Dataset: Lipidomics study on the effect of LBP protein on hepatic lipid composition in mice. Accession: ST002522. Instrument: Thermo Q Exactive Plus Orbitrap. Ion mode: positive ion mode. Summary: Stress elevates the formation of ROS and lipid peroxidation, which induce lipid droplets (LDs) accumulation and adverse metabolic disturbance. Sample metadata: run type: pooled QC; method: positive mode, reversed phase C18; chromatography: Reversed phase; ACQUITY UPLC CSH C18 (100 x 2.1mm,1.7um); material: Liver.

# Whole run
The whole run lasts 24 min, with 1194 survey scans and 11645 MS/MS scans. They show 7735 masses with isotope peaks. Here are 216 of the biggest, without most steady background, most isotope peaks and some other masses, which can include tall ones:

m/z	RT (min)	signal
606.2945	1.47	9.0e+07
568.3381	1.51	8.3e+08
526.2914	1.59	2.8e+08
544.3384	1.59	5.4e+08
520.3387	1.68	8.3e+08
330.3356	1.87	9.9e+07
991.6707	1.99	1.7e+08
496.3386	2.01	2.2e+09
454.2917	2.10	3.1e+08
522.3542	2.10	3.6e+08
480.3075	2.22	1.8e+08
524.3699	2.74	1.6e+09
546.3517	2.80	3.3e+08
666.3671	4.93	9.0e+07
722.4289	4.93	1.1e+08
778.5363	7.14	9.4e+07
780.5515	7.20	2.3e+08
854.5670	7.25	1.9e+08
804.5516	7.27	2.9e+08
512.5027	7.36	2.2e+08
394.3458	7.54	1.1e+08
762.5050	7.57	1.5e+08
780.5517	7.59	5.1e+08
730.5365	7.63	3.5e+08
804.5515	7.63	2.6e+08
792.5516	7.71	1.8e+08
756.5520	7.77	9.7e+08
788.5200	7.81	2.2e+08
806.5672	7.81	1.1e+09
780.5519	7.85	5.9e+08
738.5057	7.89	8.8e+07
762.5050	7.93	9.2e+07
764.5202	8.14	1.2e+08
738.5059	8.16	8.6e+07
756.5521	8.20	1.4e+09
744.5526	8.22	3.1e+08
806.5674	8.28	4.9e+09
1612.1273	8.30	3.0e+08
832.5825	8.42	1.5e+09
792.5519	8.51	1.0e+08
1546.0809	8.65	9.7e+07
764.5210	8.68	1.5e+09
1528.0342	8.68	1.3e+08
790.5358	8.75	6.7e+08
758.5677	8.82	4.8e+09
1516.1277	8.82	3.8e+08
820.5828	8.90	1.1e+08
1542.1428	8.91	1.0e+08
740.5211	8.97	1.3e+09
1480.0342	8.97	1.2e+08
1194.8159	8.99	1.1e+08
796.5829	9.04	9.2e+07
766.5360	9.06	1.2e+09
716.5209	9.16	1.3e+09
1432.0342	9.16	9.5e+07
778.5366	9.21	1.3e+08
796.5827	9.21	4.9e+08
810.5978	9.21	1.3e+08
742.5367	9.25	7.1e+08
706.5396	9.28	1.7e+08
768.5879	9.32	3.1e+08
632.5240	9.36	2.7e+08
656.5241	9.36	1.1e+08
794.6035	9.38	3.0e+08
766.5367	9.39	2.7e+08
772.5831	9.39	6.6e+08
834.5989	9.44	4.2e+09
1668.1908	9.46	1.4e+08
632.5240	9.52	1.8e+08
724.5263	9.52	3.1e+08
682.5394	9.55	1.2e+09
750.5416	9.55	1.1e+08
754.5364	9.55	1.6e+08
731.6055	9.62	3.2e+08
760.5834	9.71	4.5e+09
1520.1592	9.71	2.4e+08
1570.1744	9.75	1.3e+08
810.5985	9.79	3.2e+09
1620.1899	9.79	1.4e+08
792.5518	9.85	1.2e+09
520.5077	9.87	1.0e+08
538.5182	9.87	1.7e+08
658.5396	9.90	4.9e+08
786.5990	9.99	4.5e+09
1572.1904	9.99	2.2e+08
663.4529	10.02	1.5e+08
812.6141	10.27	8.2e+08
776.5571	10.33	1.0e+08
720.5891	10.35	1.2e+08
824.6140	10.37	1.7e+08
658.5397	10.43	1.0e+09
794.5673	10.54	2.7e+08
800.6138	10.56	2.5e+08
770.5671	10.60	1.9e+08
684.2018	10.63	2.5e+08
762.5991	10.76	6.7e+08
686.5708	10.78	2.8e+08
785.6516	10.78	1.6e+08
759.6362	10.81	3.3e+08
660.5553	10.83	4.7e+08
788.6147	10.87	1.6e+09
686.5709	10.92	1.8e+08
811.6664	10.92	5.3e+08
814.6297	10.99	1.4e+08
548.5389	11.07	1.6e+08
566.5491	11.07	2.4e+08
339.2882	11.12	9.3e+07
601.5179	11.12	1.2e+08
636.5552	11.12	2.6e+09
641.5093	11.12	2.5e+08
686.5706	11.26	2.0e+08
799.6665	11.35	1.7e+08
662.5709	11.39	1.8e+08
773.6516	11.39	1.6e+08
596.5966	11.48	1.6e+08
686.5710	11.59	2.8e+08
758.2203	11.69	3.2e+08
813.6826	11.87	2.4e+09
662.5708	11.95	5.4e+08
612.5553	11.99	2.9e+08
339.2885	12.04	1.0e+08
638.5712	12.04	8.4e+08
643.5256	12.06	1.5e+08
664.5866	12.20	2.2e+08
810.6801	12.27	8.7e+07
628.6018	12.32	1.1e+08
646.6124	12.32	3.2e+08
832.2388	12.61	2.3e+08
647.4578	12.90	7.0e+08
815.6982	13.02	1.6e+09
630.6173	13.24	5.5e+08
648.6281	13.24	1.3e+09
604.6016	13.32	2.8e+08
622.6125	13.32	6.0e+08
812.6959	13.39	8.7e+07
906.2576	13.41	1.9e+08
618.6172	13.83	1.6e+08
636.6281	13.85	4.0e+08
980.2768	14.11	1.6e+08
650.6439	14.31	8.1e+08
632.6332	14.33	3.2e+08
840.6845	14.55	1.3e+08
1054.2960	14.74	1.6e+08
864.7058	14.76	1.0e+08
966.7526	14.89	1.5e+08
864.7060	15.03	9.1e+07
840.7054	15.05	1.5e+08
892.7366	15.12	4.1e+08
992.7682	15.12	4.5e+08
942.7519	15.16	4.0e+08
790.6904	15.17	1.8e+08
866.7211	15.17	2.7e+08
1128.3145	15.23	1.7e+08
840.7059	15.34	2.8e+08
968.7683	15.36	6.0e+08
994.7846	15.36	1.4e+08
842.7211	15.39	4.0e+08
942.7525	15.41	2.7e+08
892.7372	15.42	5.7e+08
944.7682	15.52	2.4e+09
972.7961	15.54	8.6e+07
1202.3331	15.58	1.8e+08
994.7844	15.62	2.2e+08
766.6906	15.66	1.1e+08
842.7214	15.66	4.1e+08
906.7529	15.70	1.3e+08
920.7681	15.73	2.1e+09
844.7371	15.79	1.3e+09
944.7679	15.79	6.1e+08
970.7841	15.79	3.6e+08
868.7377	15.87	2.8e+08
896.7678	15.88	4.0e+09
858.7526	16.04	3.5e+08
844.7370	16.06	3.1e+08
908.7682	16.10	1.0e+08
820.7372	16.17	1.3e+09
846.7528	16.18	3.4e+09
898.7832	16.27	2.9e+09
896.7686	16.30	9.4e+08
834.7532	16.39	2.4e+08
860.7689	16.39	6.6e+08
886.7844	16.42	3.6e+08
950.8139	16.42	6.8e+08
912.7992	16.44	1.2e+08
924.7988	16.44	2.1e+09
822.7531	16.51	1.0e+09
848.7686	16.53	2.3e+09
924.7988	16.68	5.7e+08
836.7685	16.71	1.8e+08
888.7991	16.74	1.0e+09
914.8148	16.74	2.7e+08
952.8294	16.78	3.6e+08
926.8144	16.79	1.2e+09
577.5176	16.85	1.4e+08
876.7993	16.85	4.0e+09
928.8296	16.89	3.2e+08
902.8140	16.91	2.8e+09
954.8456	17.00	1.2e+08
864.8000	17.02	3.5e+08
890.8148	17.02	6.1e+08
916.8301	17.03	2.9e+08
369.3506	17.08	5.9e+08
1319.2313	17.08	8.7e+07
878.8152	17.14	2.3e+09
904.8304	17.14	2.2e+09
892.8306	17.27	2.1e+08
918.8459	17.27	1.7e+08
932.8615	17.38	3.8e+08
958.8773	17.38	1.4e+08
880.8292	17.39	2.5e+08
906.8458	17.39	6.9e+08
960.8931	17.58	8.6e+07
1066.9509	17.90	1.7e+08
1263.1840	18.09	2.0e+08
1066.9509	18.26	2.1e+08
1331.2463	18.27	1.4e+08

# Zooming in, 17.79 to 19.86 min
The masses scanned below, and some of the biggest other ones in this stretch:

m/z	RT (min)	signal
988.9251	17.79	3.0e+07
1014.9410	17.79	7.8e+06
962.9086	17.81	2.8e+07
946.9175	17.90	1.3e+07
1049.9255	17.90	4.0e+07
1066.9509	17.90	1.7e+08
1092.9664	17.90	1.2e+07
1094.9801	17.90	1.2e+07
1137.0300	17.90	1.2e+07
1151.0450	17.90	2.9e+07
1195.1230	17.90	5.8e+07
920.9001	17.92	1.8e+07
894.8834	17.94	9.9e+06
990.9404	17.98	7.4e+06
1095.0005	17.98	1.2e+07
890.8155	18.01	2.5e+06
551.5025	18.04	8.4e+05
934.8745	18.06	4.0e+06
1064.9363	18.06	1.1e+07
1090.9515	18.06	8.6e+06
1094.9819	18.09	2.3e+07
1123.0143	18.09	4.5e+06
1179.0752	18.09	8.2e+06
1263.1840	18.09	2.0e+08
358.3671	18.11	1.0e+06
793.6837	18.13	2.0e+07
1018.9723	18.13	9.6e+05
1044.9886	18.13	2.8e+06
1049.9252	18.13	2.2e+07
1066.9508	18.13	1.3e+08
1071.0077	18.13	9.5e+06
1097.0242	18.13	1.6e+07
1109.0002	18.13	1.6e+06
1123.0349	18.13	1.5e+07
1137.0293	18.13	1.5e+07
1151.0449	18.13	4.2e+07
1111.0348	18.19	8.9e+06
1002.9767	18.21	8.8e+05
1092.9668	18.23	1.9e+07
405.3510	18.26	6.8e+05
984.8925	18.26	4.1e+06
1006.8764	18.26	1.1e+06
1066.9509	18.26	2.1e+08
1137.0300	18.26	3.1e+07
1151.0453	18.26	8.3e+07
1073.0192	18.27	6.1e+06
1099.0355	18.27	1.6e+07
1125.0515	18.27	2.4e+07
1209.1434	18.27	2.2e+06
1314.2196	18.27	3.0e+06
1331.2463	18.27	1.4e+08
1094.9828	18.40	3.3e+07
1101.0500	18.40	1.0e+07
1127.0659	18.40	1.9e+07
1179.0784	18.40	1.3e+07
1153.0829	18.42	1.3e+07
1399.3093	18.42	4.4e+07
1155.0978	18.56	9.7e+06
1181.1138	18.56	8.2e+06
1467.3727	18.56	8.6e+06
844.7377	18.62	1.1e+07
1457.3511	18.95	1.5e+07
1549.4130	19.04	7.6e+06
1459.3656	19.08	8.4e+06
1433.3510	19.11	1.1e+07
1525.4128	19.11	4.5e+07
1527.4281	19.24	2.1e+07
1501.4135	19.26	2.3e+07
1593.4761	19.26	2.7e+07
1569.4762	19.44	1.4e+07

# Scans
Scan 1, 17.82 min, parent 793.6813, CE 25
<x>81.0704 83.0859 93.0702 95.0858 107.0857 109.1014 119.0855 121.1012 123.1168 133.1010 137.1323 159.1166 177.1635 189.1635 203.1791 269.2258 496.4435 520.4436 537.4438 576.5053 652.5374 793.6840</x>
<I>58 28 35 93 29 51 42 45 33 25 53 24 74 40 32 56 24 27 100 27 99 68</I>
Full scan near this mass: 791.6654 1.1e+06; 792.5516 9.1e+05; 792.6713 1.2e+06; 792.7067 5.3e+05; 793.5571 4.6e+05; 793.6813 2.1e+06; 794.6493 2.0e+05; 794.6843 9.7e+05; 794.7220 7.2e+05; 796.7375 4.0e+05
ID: Small ions: 137.1323 C10H17+, 121.1012 C9H13+, 109.1014 C8H13+, 95.0858 C7H11+, 81.0704 C6H9+.

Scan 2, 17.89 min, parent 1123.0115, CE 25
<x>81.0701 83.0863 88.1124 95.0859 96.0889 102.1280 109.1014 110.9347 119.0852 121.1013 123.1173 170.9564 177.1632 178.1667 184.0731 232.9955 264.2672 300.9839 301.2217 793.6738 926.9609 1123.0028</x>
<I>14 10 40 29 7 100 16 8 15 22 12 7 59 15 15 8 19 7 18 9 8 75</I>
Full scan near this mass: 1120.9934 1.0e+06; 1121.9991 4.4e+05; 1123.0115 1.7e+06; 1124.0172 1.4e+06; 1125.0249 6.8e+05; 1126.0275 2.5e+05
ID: Small ions: 121.1013 C9H13+, 109.1014 C8H13+, 102.1280 C6H16N+, 95.0859 C7H11+, 88.1124 C5H14N+.

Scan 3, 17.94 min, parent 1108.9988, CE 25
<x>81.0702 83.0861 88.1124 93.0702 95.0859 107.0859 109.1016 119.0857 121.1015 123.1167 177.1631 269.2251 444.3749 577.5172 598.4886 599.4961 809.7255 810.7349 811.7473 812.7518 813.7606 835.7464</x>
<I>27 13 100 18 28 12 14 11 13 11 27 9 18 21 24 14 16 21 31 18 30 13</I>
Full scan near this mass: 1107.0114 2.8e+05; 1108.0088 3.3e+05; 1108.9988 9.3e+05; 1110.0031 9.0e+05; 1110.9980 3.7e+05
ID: Small ions: 109.1016 C8H13+, 95.0859 C7H11+, 93.0702 C7H9+, 88.1124 C5H14N+, 81.0702 C6H9+.

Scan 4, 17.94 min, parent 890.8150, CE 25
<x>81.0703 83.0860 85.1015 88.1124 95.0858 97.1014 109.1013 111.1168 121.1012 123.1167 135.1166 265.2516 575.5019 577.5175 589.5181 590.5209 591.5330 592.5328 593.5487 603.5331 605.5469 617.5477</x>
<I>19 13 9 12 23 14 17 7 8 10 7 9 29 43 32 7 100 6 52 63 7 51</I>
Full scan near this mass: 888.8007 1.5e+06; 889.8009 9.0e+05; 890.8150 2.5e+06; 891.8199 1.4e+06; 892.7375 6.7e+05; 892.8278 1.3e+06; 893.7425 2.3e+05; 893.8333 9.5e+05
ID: Composition C56H108NO6+; not identified further. (p = 1.00)

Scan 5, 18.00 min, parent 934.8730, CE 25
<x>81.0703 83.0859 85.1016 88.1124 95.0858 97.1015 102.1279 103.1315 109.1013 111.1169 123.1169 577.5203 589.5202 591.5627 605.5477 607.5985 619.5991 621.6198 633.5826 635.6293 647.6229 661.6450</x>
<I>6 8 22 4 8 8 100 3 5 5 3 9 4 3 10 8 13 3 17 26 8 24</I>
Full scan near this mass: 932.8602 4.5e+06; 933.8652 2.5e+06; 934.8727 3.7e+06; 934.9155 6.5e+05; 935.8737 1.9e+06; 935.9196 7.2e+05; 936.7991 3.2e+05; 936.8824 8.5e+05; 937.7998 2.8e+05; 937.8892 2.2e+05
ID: Composition C59H116NO6+; not identified further. This scan alone may not settle the call. (p = 0.96)

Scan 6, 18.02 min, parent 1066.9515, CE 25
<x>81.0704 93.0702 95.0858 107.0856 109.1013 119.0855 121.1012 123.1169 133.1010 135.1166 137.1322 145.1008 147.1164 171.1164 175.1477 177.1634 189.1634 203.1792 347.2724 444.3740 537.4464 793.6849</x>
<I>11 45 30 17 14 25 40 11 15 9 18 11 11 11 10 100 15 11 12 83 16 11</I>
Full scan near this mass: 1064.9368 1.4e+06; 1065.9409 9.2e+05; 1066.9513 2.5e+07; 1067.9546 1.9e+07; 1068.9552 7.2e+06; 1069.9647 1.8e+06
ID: Ion formula probably C72H124NO4+. Another ion of the same compound would help confirm this. (p = 0.73)

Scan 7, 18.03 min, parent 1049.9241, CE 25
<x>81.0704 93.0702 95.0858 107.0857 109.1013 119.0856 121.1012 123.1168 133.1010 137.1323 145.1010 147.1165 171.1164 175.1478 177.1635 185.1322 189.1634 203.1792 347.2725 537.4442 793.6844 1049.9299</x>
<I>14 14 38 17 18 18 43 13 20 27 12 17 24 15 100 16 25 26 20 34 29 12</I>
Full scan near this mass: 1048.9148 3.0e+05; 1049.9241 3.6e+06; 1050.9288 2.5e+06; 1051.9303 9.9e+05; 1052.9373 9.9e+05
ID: Ion formula probably C72H121O4+. Another ion of the same compound would help confirm this. (p = 0.75)

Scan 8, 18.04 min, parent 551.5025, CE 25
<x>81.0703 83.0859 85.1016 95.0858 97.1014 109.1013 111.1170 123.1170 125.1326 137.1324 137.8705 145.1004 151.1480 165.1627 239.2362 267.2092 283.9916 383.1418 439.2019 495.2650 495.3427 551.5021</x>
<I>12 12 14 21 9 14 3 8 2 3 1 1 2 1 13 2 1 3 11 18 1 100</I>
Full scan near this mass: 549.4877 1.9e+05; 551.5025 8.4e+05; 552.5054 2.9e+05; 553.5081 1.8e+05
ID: Composition C35H67O4+; not identified further. (p = 1.00)

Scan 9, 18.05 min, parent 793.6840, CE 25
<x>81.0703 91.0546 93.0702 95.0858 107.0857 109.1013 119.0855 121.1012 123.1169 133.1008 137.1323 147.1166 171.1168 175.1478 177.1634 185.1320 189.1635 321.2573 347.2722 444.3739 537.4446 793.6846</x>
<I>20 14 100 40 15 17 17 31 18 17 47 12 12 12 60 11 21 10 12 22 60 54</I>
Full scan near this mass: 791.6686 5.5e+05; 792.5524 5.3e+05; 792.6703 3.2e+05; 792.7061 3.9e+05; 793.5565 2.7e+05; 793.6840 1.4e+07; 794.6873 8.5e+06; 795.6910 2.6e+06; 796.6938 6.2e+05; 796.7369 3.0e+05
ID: Small ions: 137.1323 C10H17+, 121.1012 C9H13+, 95.0858 C7H11+, 93.0702 C7H9+, 81.0703 C6H9+.

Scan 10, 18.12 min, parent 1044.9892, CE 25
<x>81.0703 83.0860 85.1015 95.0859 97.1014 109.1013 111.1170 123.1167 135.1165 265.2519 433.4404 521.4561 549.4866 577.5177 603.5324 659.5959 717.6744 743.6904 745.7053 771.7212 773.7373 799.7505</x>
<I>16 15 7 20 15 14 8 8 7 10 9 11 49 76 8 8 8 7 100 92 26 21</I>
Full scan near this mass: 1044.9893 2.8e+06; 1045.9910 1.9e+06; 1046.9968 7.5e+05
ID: Ion formula probably C67H130NO6+.

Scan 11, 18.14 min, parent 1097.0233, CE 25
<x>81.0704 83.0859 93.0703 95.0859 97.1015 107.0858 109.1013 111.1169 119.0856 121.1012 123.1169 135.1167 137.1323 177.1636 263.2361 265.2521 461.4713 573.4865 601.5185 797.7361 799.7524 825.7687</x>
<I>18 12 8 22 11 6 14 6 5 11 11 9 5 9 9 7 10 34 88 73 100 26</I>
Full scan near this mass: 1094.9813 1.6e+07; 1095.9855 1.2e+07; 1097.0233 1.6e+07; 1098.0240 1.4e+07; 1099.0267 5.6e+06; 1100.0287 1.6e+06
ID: Ion formula probably C71H134NO6+.

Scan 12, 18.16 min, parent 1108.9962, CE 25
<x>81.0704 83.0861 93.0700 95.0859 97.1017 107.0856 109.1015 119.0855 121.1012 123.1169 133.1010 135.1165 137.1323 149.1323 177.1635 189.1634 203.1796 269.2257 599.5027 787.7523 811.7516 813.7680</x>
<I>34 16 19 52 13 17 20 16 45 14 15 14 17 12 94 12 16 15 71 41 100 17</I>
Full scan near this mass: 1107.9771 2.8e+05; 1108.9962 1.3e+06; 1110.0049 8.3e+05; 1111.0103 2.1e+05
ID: Small ions: 121.1012 C9H13+, 109.1015 C8H13+, 95.0859 C7H11+, 93.0700 C7H9+, 81.0704 C6H9+.

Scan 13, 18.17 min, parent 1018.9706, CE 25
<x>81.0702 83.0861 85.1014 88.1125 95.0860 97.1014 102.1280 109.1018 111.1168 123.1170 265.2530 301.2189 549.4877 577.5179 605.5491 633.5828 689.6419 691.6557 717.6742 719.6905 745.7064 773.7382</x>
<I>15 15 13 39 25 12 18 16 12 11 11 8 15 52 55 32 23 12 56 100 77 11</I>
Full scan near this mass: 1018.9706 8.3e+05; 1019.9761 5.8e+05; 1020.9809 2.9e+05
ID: Composition C65H128NO6+; not identified further. (p = 0.99)

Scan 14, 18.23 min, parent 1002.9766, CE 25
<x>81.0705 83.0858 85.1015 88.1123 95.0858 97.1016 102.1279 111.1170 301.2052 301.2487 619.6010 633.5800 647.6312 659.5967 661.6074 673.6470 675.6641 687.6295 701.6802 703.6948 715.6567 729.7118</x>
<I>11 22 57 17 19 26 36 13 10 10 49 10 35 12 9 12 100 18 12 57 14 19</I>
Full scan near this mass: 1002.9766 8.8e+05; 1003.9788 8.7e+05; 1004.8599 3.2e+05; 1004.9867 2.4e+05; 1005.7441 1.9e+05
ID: Small ions: 102.1279 C6H16N+, 97.1016 C7H13+, 95.0858 C7H11+, 85.1015 C6H13+, 83.0858 C6H11+.

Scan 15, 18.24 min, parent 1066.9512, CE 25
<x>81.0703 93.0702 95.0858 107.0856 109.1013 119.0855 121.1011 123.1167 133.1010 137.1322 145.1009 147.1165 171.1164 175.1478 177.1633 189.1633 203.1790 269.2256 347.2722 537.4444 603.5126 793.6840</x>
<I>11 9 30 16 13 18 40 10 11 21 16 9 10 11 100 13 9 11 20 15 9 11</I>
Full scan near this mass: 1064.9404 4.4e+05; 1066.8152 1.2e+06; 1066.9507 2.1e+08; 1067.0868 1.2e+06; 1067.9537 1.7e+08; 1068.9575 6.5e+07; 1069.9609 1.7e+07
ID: Ion formula probably C72H124NO4+. Another ion of the same compound would help confirm this. (p = 0.72)

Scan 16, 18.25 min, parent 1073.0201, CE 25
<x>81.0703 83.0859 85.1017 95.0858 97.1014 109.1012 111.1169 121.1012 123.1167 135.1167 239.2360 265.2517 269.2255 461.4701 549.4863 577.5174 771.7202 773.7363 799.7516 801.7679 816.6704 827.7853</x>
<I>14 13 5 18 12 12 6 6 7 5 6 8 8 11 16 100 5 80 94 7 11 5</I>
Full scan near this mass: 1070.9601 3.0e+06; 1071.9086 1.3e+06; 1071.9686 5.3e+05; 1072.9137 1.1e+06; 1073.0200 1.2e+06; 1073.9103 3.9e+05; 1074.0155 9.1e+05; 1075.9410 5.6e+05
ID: Composition C69H134NO6+; not identified further. (p = 0.99) Class: Glycerolipids.

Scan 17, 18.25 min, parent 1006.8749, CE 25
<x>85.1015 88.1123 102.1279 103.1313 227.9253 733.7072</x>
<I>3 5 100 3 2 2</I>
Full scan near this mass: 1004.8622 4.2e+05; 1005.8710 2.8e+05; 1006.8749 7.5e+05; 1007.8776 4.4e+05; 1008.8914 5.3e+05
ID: Ion formula probably C63H117NNaO6+. Another ion of the same compound would help confirm this. (p = 0.84)

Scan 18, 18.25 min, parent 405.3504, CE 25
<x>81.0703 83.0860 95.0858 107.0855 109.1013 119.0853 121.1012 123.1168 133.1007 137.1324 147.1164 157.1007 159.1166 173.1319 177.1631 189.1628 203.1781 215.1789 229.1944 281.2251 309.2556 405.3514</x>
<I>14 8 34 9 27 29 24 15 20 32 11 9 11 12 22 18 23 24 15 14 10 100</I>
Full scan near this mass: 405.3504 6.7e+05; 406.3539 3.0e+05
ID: Ion formula probably C30H45+. This scan alone may not settle the call. (p = 0.86)

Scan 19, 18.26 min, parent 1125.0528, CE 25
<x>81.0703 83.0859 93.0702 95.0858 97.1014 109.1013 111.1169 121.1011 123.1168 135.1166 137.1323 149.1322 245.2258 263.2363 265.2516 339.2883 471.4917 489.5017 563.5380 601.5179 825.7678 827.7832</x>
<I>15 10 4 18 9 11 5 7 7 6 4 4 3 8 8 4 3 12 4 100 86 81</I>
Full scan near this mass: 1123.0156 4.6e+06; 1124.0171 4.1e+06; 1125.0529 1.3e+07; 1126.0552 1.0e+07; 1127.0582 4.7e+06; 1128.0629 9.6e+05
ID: Ion formula probably C73H138NO6+. (p = 0.80)

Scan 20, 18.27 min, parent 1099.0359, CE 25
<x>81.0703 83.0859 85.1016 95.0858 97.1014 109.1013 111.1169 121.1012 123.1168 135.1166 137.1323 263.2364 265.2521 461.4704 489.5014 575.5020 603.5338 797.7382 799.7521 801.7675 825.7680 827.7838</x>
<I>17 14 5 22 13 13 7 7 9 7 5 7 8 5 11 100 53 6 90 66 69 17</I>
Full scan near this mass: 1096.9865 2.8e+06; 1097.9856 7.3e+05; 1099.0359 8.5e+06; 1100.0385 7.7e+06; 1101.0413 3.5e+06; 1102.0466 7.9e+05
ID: Composition C71H136NO6+; not identified further. (p = 0.91) Class: Glycerolipids.

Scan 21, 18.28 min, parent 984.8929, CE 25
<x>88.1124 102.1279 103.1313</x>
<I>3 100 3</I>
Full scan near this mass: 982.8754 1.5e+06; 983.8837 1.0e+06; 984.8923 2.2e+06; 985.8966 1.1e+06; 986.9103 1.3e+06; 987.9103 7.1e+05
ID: Ion formula probably C63H118NO6+. (p = 0.86)

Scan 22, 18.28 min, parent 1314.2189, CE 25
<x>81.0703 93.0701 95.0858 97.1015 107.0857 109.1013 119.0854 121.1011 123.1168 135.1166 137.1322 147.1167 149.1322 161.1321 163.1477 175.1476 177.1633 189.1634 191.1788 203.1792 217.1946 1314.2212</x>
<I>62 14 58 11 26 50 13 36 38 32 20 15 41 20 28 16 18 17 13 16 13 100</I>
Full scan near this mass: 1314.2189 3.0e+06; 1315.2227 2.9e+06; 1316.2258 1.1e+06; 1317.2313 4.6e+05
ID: Small ions: 149.1322 C11H17+, 123.1168 C9H15+, 109.1013 C8H13+, 95.0858 C7H11+, 81.0703 C6H9+.

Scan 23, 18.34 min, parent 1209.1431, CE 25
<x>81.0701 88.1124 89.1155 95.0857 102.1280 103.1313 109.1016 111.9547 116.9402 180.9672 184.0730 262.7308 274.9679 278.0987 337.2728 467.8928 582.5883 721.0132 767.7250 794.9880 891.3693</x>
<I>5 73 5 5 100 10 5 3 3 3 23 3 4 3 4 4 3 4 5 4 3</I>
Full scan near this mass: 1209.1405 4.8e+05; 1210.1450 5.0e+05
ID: Small ions: 102.1280 C6H16N+, 95.0857 C7H11+, 88.1124 C5H14N+.

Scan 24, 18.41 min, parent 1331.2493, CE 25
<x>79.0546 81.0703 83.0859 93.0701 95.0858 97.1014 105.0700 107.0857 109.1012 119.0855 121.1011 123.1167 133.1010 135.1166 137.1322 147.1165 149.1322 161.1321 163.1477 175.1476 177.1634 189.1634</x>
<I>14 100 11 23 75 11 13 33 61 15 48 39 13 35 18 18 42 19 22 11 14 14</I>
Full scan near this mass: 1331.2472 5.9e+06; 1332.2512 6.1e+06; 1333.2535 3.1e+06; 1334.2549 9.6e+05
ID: Small ions: 149.1322 C11H17+, 121.1011 C9H13+, 109.1012 C8H13+, 95.0858 C7H11+, 81.0703 C6H9+.

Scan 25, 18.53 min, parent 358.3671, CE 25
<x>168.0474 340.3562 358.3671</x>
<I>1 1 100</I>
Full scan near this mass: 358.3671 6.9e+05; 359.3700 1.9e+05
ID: Ion formula probably C22H48NO2+. This scan alone may not settle the call.

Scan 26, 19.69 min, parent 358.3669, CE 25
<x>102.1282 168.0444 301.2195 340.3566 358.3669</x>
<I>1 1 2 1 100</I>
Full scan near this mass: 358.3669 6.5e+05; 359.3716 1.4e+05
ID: Precursor loses H2O to 340.3566. Fragments: 340.3566 C22H46NO+, 102.1282 C6H16N+. Composition C22H48NO2+; not identified further.

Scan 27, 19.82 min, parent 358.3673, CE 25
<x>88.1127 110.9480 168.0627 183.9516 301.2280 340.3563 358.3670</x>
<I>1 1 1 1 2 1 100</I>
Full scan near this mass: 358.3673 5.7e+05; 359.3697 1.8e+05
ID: Composition C22H48NO2+; not identified further.

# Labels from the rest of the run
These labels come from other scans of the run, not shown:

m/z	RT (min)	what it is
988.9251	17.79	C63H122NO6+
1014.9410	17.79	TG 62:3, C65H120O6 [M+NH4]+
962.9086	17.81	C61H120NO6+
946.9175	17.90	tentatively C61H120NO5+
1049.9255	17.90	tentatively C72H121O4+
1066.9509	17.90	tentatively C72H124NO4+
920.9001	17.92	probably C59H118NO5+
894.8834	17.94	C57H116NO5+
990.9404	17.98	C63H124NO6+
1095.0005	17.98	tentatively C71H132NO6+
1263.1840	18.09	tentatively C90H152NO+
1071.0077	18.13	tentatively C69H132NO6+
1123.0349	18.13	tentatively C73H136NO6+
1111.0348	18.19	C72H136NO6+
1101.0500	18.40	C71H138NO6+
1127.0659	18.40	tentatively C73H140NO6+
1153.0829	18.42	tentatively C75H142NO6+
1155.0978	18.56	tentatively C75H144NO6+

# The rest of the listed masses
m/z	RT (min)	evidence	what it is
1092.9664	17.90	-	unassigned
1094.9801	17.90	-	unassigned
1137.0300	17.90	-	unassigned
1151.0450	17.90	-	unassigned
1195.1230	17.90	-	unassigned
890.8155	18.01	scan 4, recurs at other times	C56H108NO6+ (perhaps background, or a peak's tail)
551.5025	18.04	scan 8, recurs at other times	C35H67O4+ (perhaps background, or a peak's tail)
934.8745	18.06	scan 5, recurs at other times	probably C59H116NO6+ (perhaps background, or a peak's tail)
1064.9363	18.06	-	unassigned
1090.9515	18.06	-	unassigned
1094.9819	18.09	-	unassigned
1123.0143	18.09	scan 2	unassigned
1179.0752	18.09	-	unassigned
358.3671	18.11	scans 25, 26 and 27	tentatively C22H48NO2+
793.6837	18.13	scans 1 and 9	unassigned
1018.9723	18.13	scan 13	C65H128NO6+
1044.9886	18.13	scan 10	tentatively C67H130NO6+
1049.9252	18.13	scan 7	tentatively C72H121O4+
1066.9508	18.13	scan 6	tentatively C72H124NO4+
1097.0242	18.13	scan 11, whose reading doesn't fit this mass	unassigned
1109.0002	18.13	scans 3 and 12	unassigned
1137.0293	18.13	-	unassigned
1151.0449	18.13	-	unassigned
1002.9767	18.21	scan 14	unassigned
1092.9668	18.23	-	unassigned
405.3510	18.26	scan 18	tentatively C30H45+
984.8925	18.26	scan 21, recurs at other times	tentatively C63H118NO6+ (perhaps background, or a peak's tail)
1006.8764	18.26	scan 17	tentatively C63H117NNaO6+
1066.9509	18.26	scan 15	tentatively C72H124NO4+
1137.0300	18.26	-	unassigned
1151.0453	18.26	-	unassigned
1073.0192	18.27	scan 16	C69H134NO6+
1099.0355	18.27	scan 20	C71H136NO6+
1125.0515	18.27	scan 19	tentatively C73H138NO6+
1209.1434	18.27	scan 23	unassigned
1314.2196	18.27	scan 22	unassigned
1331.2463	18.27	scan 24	unassigned
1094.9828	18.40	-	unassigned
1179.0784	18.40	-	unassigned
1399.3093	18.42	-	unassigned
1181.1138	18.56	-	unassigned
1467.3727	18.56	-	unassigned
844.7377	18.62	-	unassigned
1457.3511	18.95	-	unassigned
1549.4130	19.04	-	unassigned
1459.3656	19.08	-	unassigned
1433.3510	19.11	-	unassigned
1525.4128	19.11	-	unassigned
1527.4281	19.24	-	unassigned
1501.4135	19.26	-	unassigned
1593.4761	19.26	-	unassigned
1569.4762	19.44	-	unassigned